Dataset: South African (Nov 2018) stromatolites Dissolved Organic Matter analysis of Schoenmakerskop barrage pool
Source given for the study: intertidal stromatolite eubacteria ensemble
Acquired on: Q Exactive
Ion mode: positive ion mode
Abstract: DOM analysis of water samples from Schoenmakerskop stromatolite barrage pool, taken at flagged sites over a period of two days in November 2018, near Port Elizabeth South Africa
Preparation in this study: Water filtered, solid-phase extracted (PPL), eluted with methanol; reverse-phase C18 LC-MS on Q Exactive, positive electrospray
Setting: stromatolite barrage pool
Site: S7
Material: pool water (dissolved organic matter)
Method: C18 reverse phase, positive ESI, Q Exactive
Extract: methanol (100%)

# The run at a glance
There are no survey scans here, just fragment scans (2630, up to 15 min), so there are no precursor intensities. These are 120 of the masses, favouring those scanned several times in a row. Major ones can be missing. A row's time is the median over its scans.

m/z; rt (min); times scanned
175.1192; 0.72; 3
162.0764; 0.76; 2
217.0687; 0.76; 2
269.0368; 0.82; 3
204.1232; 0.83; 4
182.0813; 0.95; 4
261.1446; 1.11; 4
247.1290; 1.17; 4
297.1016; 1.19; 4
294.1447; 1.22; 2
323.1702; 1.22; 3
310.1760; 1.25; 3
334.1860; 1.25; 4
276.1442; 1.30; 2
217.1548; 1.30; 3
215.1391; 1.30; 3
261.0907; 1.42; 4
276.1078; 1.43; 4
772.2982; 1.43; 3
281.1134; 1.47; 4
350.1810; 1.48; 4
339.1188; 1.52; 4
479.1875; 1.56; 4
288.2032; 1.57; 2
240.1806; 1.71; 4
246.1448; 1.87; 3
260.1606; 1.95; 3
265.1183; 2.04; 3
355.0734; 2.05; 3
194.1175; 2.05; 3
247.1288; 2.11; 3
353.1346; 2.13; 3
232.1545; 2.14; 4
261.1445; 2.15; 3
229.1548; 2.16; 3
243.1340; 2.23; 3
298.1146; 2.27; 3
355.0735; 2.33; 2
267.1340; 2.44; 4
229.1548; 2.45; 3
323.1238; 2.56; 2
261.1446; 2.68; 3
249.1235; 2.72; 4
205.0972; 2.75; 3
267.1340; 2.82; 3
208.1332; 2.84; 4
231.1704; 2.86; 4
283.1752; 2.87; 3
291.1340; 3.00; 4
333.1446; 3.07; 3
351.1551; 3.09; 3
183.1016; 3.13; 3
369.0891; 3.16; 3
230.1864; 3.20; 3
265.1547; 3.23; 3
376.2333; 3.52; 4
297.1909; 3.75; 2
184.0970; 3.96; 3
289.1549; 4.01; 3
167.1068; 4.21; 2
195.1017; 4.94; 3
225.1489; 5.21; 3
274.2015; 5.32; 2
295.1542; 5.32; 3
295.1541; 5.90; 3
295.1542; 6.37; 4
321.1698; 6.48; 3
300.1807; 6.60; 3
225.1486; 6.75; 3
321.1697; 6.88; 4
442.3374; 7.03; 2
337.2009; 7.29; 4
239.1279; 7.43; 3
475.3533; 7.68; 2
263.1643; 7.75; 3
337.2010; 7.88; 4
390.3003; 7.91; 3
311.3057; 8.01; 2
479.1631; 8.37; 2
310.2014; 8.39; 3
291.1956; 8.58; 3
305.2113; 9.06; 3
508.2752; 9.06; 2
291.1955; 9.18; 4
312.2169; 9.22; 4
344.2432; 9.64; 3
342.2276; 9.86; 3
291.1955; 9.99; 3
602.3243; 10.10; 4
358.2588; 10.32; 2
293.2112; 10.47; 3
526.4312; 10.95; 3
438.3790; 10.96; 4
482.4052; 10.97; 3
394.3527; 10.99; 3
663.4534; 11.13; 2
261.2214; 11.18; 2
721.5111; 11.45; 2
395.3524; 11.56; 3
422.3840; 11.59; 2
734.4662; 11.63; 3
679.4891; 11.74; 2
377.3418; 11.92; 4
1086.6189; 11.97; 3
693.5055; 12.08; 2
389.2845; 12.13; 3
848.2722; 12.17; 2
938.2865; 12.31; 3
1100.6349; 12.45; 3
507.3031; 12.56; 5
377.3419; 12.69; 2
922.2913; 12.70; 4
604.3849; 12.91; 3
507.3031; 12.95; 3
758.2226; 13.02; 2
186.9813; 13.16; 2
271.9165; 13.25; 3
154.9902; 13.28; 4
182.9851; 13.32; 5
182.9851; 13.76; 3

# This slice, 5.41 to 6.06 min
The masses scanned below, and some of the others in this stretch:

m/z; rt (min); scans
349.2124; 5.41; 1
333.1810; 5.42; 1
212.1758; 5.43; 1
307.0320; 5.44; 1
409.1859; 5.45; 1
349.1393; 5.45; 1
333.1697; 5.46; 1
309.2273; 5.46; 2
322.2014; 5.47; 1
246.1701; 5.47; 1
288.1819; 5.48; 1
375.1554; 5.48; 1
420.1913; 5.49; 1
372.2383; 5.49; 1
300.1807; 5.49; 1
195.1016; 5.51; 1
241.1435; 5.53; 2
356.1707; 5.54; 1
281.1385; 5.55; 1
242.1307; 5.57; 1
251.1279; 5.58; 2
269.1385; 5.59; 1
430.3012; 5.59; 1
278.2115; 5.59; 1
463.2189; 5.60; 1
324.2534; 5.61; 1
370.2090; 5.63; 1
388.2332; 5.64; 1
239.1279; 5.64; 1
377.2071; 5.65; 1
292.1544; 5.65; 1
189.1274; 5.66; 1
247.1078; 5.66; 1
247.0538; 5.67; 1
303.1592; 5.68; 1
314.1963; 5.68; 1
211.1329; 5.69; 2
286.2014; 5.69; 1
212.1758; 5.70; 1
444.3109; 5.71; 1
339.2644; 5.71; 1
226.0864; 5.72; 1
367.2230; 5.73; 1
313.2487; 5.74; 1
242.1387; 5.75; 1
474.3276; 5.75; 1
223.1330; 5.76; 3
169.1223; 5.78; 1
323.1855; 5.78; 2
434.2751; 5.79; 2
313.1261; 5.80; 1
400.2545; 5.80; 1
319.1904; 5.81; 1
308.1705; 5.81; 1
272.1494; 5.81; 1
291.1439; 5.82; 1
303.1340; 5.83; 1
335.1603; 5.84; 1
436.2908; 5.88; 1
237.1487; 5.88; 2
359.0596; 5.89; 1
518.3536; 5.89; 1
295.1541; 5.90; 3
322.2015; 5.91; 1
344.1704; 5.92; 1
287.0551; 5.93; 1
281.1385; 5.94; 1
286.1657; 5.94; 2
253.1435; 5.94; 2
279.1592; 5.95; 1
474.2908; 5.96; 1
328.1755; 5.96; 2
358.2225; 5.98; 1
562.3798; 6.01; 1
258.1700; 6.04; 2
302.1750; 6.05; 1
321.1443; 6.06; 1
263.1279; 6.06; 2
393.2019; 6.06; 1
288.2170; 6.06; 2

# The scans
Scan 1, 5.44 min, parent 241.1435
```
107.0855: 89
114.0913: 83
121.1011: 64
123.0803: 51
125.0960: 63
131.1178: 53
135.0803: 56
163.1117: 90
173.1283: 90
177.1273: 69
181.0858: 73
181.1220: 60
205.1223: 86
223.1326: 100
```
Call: Ion C13H21O4+, likely [M+H]+ of C13H20O4; structure open. Confidence 0.83.
Peaks: 223.1326 = C13H19O3+ (loss of H2O); 205.1223 = C13H17O2+ (loss of 2 H2O); 181.1220 = C11H17O2+ (loss of C2H4O2); 181.0858 = C10H13O3+ (loss of C3H8O); 177.1273 = C12H17O+ (loss of CH2O2 + H2O); 163.1117 = C11H15O+ (loss of C2H6O3); 135.0803 = C9H11O+; 125.0960 = C8H13O+; 107.0855 = C8H11+

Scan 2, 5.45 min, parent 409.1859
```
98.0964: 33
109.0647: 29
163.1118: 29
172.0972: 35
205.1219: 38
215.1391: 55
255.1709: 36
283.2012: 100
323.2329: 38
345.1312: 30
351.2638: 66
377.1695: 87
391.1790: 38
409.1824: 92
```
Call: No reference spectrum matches. No formula scored well. Fragments with one fitting formula: 172.0972 C8H14NO3+, 163.1118 C11H15O+, 109.0647 C7H9O+, 98.0964 C6H12N+.

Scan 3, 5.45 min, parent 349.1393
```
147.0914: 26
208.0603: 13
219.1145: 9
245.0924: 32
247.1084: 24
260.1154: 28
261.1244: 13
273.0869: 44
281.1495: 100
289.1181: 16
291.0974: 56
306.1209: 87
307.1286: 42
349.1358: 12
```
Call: Tentative composition C17H21N2O6+. Confidence 0.64.
Peaks: 349.1358 = C17H21N2O6+ (precursor); 307.1286 = C15H19N2O5+ (loss of C2H2O); 306.1209 = C15H18N2O5+•; 291.0974 = C14H15N2O5+ (loss of C3H6O); 289.1181 = C15H17N2O4+ (loss of C2H4O2); 273.0869 = C14H13N2O4+ (loss of C3H8O2); 260.1154 = C14H16N2O3+•; 247.1084 = C13H15N2O3+; 245.0924 = C13H13N2O3+; 208.0603 = C10H10NO4+; 147.0914 = C9H11N2+

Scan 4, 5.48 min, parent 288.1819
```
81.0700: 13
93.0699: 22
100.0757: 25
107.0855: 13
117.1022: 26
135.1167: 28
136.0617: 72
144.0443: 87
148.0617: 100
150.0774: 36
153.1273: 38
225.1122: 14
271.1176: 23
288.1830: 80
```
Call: Tentative composition C15H22N5O+. This ion alone may not settle the call. Confidence 0.79.
Peaks: 288.1830 = C15H22N5O+ (precursor); 153.1273 = C10H17O+; 150.0774 = C6H8N5+; 148.0617 = C6H6N5+; 144.0443 = C9H6NO+; 136.0617 = C5H6N5+; 135.1167 = C10H15+; 117.1022 = C5H13N2O+; 107.0855 = C8H11+; 100.0757 = C5H10NO+; 93.0699 = C7H9+; 81.0700 = C6H9+

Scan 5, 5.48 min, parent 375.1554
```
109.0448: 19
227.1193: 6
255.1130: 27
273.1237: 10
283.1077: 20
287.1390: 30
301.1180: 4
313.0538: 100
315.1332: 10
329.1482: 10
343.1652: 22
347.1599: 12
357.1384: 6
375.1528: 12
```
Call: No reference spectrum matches. No formula scored well. Precursor loses CO to 347.1599, C2H4O2 to 315.1332.

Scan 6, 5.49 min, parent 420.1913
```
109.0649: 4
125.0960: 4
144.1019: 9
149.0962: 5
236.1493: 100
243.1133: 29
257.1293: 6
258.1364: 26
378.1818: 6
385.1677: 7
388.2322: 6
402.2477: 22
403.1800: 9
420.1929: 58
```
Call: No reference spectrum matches. No formula scored well. Fragments with one fitting formula: 149.0962 C10H13O+, 144.1019 C7H14NO2+.

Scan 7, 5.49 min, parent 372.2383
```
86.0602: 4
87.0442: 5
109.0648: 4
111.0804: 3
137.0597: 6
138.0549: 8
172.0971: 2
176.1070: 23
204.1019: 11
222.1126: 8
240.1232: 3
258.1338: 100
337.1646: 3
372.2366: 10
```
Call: Tentative composition C19H34NO6+. The call may need more than this one scan. Confidence 0.64.
Peaks: 372.2366 = C19H34NO6+ (precursor); 258.1338 = C12H20NO5+; 204.1019 = C12H14NO2+; 176.1070 = C11H14NO+; 138.0549 = C7H8NO2+; 137.0597 = C8H9O2+; 87.0442 = C4H7O2+; 86.0602 = C4H8NO+

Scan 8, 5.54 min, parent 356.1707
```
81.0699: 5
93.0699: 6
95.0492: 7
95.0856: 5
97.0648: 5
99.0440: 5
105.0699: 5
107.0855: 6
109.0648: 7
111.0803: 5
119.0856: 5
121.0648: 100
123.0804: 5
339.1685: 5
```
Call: Tentative composition C17H26NO7+. This ion alone may not settle the call. Confidence 0.78.
Peaks: 121.0648 = C8H9O+; 119.0856 = C9H11+; 111.0803 = C7H11O+; 109.0648 = C7H9O+; 107.0855 = C8H11+; 105.0699 = C8H9+; 99.0440 = C5H7O2+; 97.0648 = C6H9O+; 95.0856 = C7H11+; 95.0492 = C6H7O+; 93.0699 = C7H9+; 81.0699 = C6H9+

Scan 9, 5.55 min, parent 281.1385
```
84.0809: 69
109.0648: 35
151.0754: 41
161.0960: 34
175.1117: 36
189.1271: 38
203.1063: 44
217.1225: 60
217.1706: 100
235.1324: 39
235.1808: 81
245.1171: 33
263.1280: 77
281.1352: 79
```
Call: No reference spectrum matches. No formula scored well. Precursor loses H2O to 263.1280, 2 H2O to 245.1171, CH2O2 to 235.1324, CH2O2 + H2O to 217.1225. Fragments with one fitting formula: 151.0754 C9H11O2+, 109.0648 C7H9O+, 84.0809 C5H10N+. Often a marker: 84.0809 (lysine or pipecolate immonium); isomers are possible.

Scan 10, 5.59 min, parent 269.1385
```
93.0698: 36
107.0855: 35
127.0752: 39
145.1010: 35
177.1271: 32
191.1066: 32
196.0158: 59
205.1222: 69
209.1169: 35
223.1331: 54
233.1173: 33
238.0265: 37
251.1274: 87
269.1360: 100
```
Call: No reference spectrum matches. No formula scored well. Precursor loses H2O to 251.1274, CH2O2 to 223.1331, CH2O2 + H2O to 205.1222, C6H10O5 to 107.0855. Fragments with one fitting formula: 127.0752 C7H11O2+, 107.0855 C8H11+, 93.0698 C7H9+.

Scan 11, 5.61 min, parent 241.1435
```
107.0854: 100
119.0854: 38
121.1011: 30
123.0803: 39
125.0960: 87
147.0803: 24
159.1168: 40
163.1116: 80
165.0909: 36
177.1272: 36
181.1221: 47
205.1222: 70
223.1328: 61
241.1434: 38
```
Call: Ion C13H21O4+, likely [M+H]+ of C13H20O4; structure open. Confidence 0.86.
Peaks: 241.1434 = C13H21O4+ (precursor); 223.1328 = C13H19O3+ (loss of H2O); 205.1222 = C13H17O2+ (loss of 2 H2O); 181.1221 = C11H17O2+ (loss of C2H4O2); 177.1272 = C12H17O+ (loss of CH2O2 + H2O); 165.0909 = C10H13O2+ (loss of C3H8O2); 163.1116 = C11H15O+ (loss of C2H6O3); 159.1168 = C12H15+; 147.0803 = C10H11O+; 125.0960 = C8H13O+; 119.0854 = C9H11+; 107.0854 = C8H11+

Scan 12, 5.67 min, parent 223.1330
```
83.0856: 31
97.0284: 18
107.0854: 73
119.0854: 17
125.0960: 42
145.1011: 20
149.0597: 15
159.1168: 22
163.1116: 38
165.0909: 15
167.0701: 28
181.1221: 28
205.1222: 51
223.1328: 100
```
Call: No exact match. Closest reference: 2-(6-hydroxy-6-methyloctyl)-2H-furan-5-one, CCC(C)(O)CCCCCC1C=CC(=O)O1 ([M+H-H2O]+ 209.1536), shifted by +13.9793 (+O -H2). That gives C13H19O3+. The scaffold is a hypothesis.
Peaks: 223.1328 = C13H19O3+ (precursor); 205.1222 = C13H17O2+ (loss of H2O); 167.0701 = C9H11O3+ (loss of C4H8); 163.1116 = C11H15O+ (loss of C2H4O2); 149.0597 = C9H9O2+ (loss of C4H10O); 125.0960 = C8H13O+ (loss of C5H6O2); 119.0854 = C9H11+; 107.0854 = C8H11+; 97.0284 = C5H5O2+; 83.0856 = C6H11+

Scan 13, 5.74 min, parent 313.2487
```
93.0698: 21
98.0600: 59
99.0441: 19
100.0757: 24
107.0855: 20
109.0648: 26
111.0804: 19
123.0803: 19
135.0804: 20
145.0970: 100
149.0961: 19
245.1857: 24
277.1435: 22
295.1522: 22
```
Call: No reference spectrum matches. Formula candidates: C17H33N2O3+, score 0.47. Precursor loses C5H8 to 245.1857. Fragments with one fitting formula: 149.0961 C10H13O+, 135.0804 C9H11O+, 111.0804 C7H11O+, 109.0648 C7H9O+, 107.0855 C8H11+, 100.0757 C5H10NO+, 99.0441 C5H7O2+, 98.0600 C5H8NO+, 93.0698 C7H9+.

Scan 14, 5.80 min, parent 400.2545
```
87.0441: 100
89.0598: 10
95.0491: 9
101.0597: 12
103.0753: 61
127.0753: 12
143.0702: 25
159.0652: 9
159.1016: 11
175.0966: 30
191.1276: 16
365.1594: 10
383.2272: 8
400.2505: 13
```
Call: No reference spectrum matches. Formula candidates: C17H38NO9+, score 0.77. If right, neutral C17H34O9, [M+NH4]+. Under C17H38NO9+: assigned ions: 383.2272 C17H35O9+, 191.1276 C9H19O4+, 175.0966 C8H15O4+, 159.1016 C8H15O3+, 159.0652 C7H11O4+, 143.0702 C7H11O3+, 127.0753 C7H11O2+, 103.0753 C5H11O2+, 101.0597 C5H9O2+, 95.0491 C6H7O+, 89.0598 C4H9O2+, 87.0441 C4H7O2+.

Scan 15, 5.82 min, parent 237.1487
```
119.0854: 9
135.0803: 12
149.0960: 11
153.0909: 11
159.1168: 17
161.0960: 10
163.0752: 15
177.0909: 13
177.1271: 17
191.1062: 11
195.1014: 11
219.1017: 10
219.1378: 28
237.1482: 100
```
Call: The ion is C14H21O3+. Confidence 1.00.
Peaks: 237.1482 = C14H21O3+ (precursor); 219.1378 = C14H19O2+ (loss of H2O); 195.1014 = C11H15O3+ (loss of C3H6); 191.1062 = C12H15O2+ (loss of C2H6O); 177.1271 = C12H17O+ (loss of C2H4O2); 177.0909 = C11H13O2+ (loss of C3H8O); 163.0752 = C10H11O2+ (loss of C4H10O); 161.0960 = C11H13O+ (loss of C3H8O2); 159.1168 = C12H15+ (loss of C2H6O3); 153.0909 = C9H13O2+ (loss of C5H8O); 149.0960 = C10H13O+ (loss of C4H8O2); 135.0803 = C9H11O+; 119.0854 = C9H11+

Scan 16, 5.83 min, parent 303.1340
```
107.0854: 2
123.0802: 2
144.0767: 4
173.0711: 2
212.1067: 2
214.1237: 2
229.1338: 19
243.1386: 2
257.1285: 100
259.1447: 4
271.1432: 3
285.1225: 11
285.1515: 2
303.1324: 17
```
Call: The ion is C16H19N2O4+. Confidence 1.00.
Peaks: 303.1324 = C16H19N2O4+ (precursor); 285.1225 = C16H17N2O3+ (loss of H2O); 259.1447 = C15H19N2O2+ (loss of CO2); 257.1285 = C15H17N2O2+ (loss of CH2O2); 229.1338 = C14H17N2O+ (loss of C2H2O3)

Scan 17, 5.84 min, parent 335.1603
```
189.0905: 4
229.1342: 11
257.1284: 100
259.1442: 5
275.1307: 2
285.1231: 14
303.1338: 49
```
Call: Ion C17H23N2O5+, likely [M+H]+ of C17H22N2O5; structure open. Confidence 0.85.
Peaks: 303.1338 = C16H19N2O4+ (loss of CH4O); 285.1231 = C16H17N2O3+; 259.1442 = C15H19N2O2+ (loss of C2H4O3); 257.1284 = C15H17N2O2+ (loss of C2H6O3); 229.1342 = C14H17N2O+; 189.0905 = C12H13O2+

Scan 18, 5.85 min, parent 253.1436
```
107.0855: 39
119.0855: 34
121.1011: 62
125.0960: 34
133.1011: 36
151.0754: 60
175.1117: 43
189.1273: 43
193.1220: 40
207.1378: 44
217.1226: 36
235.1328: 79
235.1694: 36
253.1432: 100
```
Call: The ion is C14H21O4+. Confidence 1.00.
Peaks: 253.1432 = C14H21O4+ (precursor); 235.1328 = C14H19O3+ (loss of H2O); 217.1226 = C14H17O2+ (loss of 2 H2O); 207.1378 = C13H19O2+ (loss of CH2O2); 193.1220 = C12H17O2+ (loss of C2H4O2); 189.1273 = C13H17O+ (loss of CH2O2 + H2O); 175.1117 = C12H15O+ (loss of C2H6O3); 151.0754 = C9H11O2+; 125.0960 = C8H13O+; 119.0855 = C9H11+; 107.0855 = C8H11+

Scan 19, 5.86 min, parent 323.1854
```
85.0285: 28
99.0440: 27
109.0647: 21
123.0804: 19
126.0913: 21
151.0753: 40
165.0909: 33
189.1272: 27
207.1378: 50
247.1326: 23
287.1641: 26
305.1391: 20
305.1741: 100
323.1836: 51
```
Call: The ion is C18H27O5+. Confidence 1.00.
Peaks: 323.1836 = C18H27O5+ (precursor); 305.1741 = C18H25O4+ (loss of H2O); 287.1641 = C18H23O3+ (loss of 2 H2O); 247.1326 = C15H19O3+ (loss of C3H8O2); 207.1378 = C13H19O2+; 189.1272 = C13H17O+; 165.0909 = C10H13O2+; 151.0753 = C9H11O2+; 109.0647 = C7H9O+; 99.0440 = C5H7O2+; 85.0285 = C4H5O2+

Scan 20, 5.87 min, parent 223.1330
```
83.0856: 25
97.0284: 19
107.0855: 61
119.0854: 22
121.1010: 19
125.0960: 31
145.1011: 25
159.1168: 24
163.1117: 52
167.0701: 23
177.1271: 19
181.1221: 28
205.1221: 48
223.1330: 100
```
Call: Level 3: related to the [M+H-H2O]+ ion of 2-(6-hydroxy-6-methyloctyl)-2H-furan-5-one, CCC(C)(O)CCCCCC1C=CC(=O)O1, with +O -H2 (+13.9793 Da). That gives C13H19O3+. Treat the relationship as a lead only.
Peaks: 223.1330 = C13H19O3+ (precursor); 205.1221 = C13H17O2+ (loss of H2O); 177.1271 = C12H17O+ (loss of CH2O2); 167.0701 = C9H11O3+ (loss of C4H8); 163.1117 = C11H15O+ (loss of C2H4O2); 125.0960 = C8H13O+ (loss of C5H6O2); 119.0854 = C9H11+; 107.0855 = C8H11+; 97.0284 = C5H5O2+; 83.0856 = C6H11+

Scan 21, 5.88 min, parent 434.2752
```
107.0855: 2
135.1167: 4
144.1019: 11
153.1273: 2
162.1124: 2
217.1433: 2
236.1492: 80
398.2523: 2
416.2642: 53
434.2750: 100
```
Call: C21H40NO8+ fits the precursor's mass; [M+H]+ of C21H39NO8. Structure not assigned.
Peaks: 434.2750 = C21H40NO8+ (precursor); 416.2642 = C21H38NO7+ (loss of H2O); 236.1492 = C10H22NO5+; 144.1019 = C7H14NO2+; 135.1167 = C10H15+

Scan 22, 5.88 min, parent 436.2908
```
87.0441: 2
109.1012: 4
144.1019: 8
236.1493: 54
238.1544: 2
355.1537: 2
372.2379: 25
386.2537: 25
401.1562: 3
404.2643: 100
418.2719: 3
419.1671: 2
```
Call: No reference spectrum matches. Formula candidates: C21H42NO8+, score 0.60. Under C21H42NO8+: fragment formulas: 404.2643 C20H38NO7+, 386.2537 C20H36NO6+, 372.2379 C19H34NO6+, 236.1493 C10H22NO5+. Precursor loses CH4O to 404.2643.

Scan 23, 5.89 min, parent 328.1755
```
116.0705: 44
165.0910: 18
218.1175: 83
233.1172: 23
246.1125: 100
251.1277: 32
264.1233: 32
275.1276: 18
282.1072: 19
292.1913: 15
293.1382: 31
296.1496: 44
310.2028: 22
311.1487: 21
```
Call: The ion is C16H26NO6+. Confidence 0.98.
Peaks: 311.1487 = C16H23O6+ (loss of NH3); 296.1496 = C15H22NO5+ (loss of CH4O); 293.1382 = C16H21O5+ (loss of H2O + NH3); 275.1276 = C16H19O4+ (loss of 2 H2O + NH3); 264.1233 = C14H18NO4+; 251.1277 = C14H19O4+ (loss of C2H7NO2); 246.1125 = C14H16NO3+; 233.1172 = C14H17O3+; 218.1175 = C13H16NO2+; 165.0910 = C10H13O2+

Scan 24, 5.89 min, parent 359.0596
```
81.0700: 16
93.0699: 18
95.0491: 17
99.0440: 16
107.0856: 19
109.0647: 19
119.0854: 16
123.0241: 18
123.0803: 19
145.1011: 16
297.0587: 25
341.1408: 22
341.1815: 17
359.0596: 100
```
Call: Tentative composition C18H13ClFN2O3+. This scan alone may not settle the call.

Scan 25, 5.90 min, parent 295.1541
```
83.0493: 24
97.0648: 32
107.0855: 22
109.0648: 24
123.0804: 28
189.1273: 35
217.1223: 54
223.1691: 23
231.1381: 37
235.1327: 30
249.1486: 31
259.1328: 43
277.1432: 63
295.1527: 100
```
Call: Ion C16H23O5+, likely [M+H]+ of C16H22O5; structure open. Confidence 0.83.
Peaks: 295.1527 = C16H23O5+ (precursor); 277.1432 = C16H21O4+ (loss of H2O); 259.1328 = C16H19O3+ (loss of 2 H2O); 249.1486 = C15H21O3+ (loss of CH2O2); 235.1327 = C14H19O3+ (loss of C2H4O2); 231.1381 = C15H19O2+ (loss of CH2O2 + H2O); 223.1691 = C14H23O2+ (loss of C2O3); 217.1223 = C14H17O2+ (loss of C2H6O3); 189.1273 = C13H17O+; 109.0648 = C7H9O+; 107.0855 = C8H11+; 97.0648 = C6H9O+; 83.0493 = C5H7O+
Chance of each structure for C16H22O5 [M+H]+: CC1=C(C=O)OC2OC3(C)CCC4C(C)CCC1C24OO3: 0.13; CC=C1C(=O)OC2OC3(C)CCC4C(C)CCC1C24OO3: 0.03; not listed: 0.84

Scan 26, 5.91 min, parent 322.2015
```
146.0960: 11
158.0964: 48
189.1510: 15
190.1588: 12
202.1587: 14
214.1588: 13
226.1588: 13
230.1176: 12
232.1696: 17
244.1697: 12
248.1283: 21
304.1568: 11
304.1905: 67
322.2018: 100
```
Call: The ion is C18H28NO4+. Confidence 0.98.
Peaks: 322.2018 = C18H28NO4+ (precursor); 304.1905 = C18H26NO3+ (loss of H2O); 248.1283 = C14H18NO3+ (loss of C4H10O); 244.1697 = C16H22NO+ (loss of C2H6O3); 232.1696 = C15H22NO+ (loss of C3H6O3); 226.1588 = C16H20N+; 214.1588 = C15H20N+; 202.1587 = C14H20N+; 190.1588 = C13H20N+; 189.1510 = C13H19N+•; 158.0964 = C11H12N+; 146.0960 = C10H12N+

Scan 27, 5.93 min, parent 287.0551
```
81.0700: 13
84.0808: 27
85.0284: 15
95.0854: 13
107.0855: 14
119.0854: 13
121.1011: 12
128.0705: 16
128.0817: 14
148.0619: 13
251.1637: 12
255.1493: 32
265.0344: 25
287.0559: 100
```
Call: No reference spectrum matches. No formula scored well. Fragments with one fitting formula: 148.0619 C6H6N5+, 128.0817 C5H10N3O+, 128.0705 C6H10NO2+, 85.0284 C4H5O2+, 84.0808 C5H10N+, 81.0700 C6H9+. Often a marker: 84.0808 (lysine or pipecolate immonium); isomers are possible.

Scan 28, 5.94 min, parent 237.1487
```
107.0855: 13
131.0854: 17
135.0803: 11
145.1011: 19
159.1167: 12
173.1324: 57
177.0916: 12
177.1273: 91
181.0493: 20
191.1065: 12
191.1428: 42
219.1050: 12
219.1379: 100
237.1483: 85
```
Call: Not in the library, but it fragments like parthenolide (C=C1C(=O)OC2C1CCC(C)=CCCC1(C)OC21) offset by -12.0000 = -C. So [M+H]+ of C14H20O3. Treat the relationship as a lead only.
Peaks: 237.1483 = C14H21O3+ (precursor); 219.1379 = C14H19O2+ (loss of H2O); 191.1428 = C13H19O+ (loss of CH2O2); 191.1065 = C12H15O2+ (loss of C2H6O); 177.1273 = C12H17O+ (loss of C2H4O2); 177.0916 = C11H13O2+ (loss of C3H8O); 173.1324 = C13H17+ (loss of CH2O2 + H2O); 159.1167 = C12H15+ (loss of C2H6O3); 135.0803 = C9H11O+; 131.0854 = C10H11+; 107.0855 = C8H11+

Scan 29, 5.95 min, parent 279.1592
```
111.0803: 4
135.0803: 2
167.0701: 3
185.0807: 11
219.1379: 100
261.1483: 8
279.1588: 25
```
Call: The ion is C16H23O4+. Confidence 0.99.
Peaks: 279.1588 = C16H23O4+ (precursor); 261.1483 = C16H21O3+ (loss of H2O); 219.1379 = C14H19O2+ (loss of C2H4O2); 185.0807 = C9H13O4+ (loss of C7H10); 111.0803 = C7H11O+

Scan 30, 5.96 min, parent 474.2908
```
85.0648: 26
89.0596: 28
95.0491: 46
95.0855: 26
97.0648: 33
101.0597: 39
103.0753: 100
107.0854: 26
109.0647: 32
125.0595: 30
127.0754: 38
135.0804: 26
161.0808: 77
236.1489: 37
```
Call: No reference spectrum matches. Formula candidates: C20H44NO11+, score 0.44. Fragments with one fitting formula: 161.0808 C7H13O4+, 135.0804 C9H11O+, 127.0754 C7H11O2+, 125.0595 C7H9O2+, 109.0647 C7H9O+, 107.0854 C8H11+, 103.0753 C5H11O2+, 101.0597 C5H9O2+, 97.0648 C6H9O+, 95.0855 C7H11+, 95.0491 C6H7O+, 89.0596 C4H9O2+, 85.0648 C5H9O+. Often a marker: 89.0596 (polyethylene glycol unit); isomers are possible.

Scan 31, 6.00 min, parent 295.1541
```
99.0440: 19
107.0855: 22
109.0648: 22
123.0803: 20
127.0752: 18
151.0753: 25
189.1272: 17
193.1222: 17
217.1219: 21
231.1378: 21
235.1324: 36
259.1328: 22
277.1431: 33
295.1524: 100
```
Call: Tentative composition C16H23O5+. Confidence 0.82.
Peaks: 295.1524 = C16H23O5+ (precursor); 277.1431 = C16H21O4+ (loss of H2O); 259.1328 = C16H19O3+ (loss of 2 H2O); 235.1324 = C14H19O3+ (loss of C2H4O2); 231.1378 = C15H19O2+ (loss of CH2O2 + H2O); 217.1219 = C14H17O2+ (loss of C2H6O3); 193.1222 = C12H17O2+; 189.1272 = C13H17O+; 151.0753 = C9H11O2+; 127.0752 = C7H11O2+; 109.0648 = C7H9O+; 107.0855 = C8H11+; 99.0440 = C5H7O2+

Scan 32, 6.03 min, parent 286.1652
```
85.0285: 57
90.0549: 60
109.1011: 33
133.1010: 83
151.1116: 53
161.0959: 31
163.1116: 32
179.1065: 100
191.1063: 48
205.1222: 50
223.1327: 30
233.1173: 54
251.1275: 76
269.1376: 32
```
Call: The ion is C14H24NO5+. Confidence 0.98.
Peaks: 269.1376 = C14H21O5+ (loss of NH3); 251.1275 = C14H19O4+ (loss of H2O + NH3); 233.1173 = C14H17O3+ (loss of 2 H2O + NH3); 223.1327 = C13H19O3+ (loss of CH5NO2); 205.1222 = C13H17O2+; 191.1063 = C12H15O2+; 179.1065 = C11H15O2+; 163.1116 = C11H15O+; 161.0959 = C11H13O+; 151.1116 = C10H15O+; 109.1011 = C8H13+; 85.0285 = C4H5O2+

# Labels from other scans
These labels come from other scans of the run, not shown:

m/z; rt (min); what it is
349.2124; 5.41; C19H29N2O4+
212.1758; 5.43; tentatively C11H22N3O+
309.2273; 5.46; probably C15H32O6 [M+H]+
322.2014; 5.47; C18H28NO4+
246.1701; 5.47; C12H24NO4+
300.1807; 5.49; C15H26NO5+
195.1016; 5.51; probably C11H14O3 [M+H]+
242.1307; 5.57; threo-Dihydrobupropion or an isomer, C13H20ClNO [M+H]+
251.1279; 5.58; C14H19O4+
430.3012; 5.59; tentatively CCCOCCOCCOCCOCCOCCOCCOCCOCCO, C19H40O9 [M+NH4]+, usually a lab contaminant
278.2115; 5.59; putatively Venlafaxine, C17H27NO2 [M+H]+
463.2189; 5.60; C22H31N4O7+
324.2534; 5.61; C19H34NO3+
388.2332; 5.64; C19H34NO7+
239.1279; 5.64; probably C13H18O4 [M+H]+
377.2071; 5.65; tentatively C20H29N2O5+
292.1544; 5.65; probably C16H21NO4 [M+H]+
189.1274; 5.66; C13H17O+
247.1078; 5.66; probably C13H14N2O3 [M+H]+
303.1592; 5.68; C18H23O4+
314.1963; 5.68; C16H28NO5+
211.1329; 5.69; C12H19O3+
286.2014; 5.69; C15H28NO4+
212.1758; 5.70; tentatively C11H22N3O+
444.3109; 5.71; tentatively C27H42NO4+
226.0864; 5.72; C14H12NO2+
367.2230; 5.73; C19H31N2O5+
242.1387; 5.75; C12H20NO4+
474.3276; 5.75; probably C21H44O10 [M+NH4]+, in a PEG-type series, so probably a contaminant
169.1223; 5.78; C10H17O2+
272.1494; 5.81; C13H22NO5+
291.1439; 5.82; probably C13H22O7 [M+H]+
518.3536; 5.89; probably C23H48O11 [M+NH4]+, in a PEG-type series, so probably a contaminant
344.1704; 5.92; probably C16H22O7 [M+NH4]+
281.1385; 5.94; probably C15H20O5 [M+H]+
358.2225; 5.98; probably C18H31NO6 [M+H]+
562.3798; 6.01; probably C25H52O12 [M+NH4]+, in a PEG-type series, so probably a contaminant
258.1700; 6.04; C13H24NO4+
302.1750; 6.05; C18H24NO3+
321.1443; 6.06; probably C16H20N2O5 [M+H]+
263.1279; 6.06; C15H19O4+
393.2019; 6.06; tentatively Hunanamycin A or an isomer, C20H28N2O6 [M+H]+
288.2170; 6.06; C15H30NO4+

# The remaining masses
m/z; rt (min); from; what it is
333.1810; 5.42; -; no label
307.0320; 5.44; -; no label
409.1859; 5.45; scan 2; no label
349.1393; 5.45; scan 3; tentatively C17H21N2O6+
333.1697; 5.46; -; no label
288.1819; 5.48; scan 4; tentatively C15H22N5O+
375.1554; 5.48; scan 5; no label
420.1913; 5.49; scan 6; no label
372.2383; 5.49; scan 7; tentatively C19H34NO6+
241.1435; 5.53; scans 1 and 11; probably C13H20O4 [M+H]+
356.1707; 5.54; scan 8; tentatively C17H26NO7+
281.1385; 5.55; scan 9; no label
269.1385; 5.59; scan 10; no label
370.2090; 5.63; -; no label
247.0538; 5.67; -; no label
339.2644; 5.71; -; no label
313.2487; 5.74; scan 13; no label
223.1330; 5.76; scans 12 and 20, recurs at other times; C13H19O3+ (perhaps background, or a peak's tail)
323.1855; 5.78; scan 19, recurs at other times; C18H27O5+ (perhaps background, or a peak's tail)
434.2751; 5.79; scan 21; probably C21H39NO8 [M+H]+
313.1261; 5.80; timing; probably [M+Na]+ of the molecule that gives 291.1439 (C13H22O7)
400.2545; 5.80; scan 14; no label
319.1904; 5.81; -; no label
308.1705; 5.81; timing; probably [M+NH4]+ of the molecule that gives 291.1439 (C13H22O7)
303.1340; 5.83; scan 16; C16H19N2O4+
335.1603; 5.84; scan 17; probably C17H22N2O5 [M+H]+
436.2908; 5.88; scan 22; no label
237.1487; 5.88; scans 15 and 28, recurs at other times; probably C14H20O3 [M+H]+ (perhaps background, or a peak's tail)
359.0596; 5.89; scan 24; tentatively C18H13ClFN2O3+
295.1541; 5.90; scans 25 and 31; probably C16H22O5 [M+H]+
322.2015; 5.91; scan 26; C18H28NO4+
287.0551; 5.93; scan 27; no label
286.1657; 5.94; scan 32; C14H24NO5+
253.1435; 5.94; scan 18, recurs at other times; C14H21O4+ (perhaps background, or a peak's tail)
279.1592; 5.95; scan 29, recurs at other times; C16H23O4+ (perhaps background, or a peak's tail)
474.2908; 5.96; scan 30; no label
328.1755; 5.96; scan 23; C16H26NO6+

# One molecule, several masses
- At 5.82 min, 3 masses probably come from one molecule, C13H22O7: 291.1439 [M+H]+, 313.1261 [M+Na]+ and 308.1705 [M+NH4]+.